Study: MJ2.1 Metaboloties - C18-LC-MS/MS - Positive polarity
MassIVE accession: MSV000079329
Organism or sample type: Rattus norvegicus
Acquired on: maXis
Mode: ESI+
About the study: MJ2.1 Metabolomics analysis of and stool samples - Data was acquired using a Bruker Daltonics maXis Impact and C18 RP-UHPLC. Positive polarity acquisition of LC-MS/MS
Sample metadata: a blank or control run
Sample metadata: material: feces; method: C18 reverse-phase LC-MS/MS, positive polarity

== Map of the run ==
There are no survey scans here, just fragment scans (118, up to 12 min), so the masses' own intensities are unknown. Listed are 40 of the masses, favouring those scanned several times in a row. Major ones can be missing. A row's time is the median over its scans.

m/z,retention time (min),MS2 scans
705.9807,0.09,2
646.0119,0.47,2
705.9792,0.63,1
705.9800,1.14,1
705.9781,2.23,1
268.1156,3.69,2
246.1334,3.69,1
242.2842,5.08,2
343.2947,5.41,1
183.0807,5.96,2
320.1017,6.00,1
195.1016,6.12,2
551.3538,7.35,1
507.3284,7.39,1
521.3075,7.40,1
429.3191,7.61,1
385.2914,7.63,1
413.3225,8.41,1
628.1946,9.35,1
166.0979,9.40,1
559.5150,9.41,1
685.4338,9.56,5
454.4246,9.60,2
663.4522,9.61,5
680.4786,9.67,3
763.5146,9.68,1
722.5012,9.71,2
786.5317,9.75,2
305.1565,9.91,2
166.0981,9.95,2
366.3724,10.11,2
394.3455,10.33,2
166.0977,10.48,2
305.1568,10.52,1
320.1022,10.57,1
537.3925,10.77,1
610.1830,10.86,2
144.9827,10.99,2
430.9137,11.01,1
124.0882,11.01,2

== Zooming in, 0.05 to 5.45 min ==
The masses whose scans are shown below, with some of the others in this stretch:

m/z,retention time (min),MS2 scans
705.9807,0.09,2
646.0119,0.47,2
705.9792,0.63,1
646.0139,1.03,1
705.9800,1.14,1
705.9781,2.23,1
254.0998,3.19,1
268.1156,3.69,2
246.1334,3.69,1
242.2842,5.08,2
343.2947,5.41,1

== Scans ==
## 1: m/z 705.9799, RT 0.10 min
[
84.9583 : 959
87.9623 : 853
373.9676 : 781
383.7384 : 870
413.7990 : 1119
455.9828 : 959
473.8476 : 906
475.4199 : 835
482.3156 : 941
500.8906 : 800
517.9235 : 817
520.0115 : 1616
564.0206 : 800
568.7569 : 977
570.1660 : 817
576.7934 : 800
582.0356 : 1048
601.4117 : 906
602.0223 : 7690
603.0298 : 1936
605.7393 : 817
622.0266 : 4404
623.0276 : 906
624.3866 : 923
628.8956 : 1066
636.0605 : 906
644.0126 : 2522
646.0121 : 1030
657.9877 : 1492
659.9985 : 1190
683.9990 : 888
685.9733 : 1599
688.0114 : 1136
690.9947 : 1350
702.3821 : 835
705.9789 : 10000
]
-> Level 4: C19H22FNO20S2 | [M+K]+.
Peak formulas, by exact mass: 705.9789 = C19H22FKNO20S2+ (precursor); 685.9733 = C19H21KNO20S2+; 657.9877 = C19H20FKO20S+•; 646.0121 = C18H22FKNO19S+; 644.0126 = C19H22FKO19S+•; 628.8956 = C16H11FKO19S2+; 622.0266 = C19H21KNO20+; 603.0298 = C19H20FO19S+; 602.0223 = C17H22FKNO17S+; 84.9583 = H2FS2+

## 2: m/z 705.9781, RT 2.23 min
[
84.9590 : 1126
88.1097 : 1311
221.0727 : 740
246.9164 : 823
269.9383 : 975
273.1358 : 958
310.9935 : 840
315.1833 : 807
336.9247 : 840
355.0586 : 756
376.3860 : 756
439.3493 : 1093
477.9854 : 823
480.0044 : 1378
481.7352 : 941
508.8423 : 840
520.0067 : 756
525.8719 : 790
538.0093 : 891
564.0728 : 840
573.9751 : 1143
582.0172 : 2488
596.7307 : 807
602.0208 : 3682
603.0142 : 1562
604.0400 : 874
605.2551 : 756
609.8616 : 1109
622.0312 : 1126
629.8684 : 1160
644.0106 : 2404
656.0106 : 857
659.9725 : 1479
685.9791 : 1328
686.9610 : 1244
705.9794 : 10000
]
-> Ion C19H22FKNO20S2+; neutral C19H22FNO20S2, RDBE 9; structure open.
Peak formulas, by exact mass: 705.9794 = C19H22FKNO20S2+ (precursor); 686.9610 = C19H19FKNO19S2+•; 659.9725 = C18H20FKNO18S2+; 644.0106 = C19H22FKO19S+•; 622.0312 = C19H21KNO20+; 604.0400 = C19H21FO19S+•; 602.0208 = C17H22FKNO17S+; 221.0727 = C14H14K+

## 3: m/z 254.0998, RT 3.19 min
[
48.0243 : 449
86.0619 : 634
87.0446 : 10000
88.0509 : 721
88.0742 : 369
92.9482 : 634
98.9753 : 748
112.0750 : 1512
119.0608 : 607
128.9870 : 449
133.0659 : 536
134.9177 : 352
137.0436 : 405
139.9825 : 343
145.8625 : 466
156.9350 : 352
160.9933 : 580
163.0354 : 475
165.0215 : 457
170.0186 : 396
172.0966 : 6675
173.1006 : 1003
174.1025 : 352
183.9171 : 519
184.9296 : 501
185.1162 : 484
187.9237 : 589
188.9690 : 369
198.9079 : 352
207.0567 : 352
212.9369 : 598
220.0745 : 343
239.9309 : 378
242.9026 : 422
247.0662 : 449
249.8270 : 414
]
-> Composition C10H17NNaO5+; not identified further. Another ion of the same compound would help confirm this.
Peak formulas, by exact mass: 172.0966 = C8H14NO3+; 137.0436 = C4H9O5+; 112.0750 = C6H10NO+; 87.0446 = C4H7O2+

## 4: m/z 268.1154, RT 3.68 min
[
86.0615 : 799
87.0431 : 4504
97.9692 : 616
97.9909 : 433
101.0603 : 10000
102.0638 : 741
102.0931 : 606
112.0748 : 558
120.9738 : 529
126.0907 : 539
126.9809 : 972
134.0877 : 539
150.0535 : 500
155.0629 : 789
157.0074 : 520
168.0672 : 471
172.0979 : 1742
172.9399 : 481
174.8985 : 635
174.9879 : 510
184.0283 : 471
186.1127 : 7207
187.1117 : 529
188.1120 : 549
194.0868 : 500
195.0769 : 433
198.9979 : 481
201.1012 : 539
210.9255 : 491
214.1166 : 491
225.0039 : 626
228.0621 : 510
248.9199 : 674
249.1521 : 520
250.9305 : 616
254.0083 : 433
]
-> Composition C11H19NNaO5+; not identified further. Another ion of the same compound would help confirm this.
Peak formulas, by exact mass: 186.1127 = C9H16NO3+; 150.0535 = C6H9NNaO2+; 126.0907 = C7H12NO+; 112.0748 = C6H10NO+; 101.0603 = C5H9O2+; 87.0431 = C4H7O2+

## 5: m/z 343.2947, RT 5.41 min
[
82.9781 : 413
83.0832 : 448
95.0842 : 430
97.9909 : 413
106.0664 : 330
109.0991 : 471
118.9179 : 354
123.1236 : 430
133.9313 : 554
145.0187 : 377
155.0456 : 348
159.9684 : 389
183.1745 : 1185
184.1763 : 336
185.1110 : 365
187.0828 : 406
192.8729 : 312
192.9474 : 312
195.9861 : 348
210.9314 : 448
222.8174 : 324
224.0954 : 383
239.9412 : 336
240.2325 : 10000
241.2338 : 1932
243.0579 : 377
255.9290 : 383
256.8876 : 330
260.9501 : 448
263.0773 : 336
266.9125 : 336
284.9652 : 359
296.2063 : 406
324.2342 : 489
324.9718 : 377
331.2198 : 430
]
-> Composition C19H39N2O3+; not identified further.
Peak formulas, by exact mass: 240.2325 = C15H30NO+; 183.1745 = C12H23O+

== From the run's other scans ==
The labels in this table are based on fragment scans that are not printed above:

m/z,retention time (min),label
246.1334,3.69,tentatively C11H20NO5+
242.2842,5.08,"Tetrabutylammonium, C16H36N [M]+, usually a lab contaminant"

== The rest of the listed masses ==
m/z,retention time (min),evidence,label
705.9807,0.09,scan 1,probably C19H22FNO20S2 [M+K]+
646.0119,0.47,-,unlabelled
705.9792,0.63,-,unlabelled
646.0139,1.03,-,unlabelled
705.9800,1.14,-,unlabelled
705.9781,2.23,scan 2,C19H22FKNO20S2+
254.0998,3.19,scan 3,probably C10H17NNaO5+
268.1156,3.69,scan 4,probably C11H19NNaO5+
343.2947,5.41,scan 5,C19H39N2O3+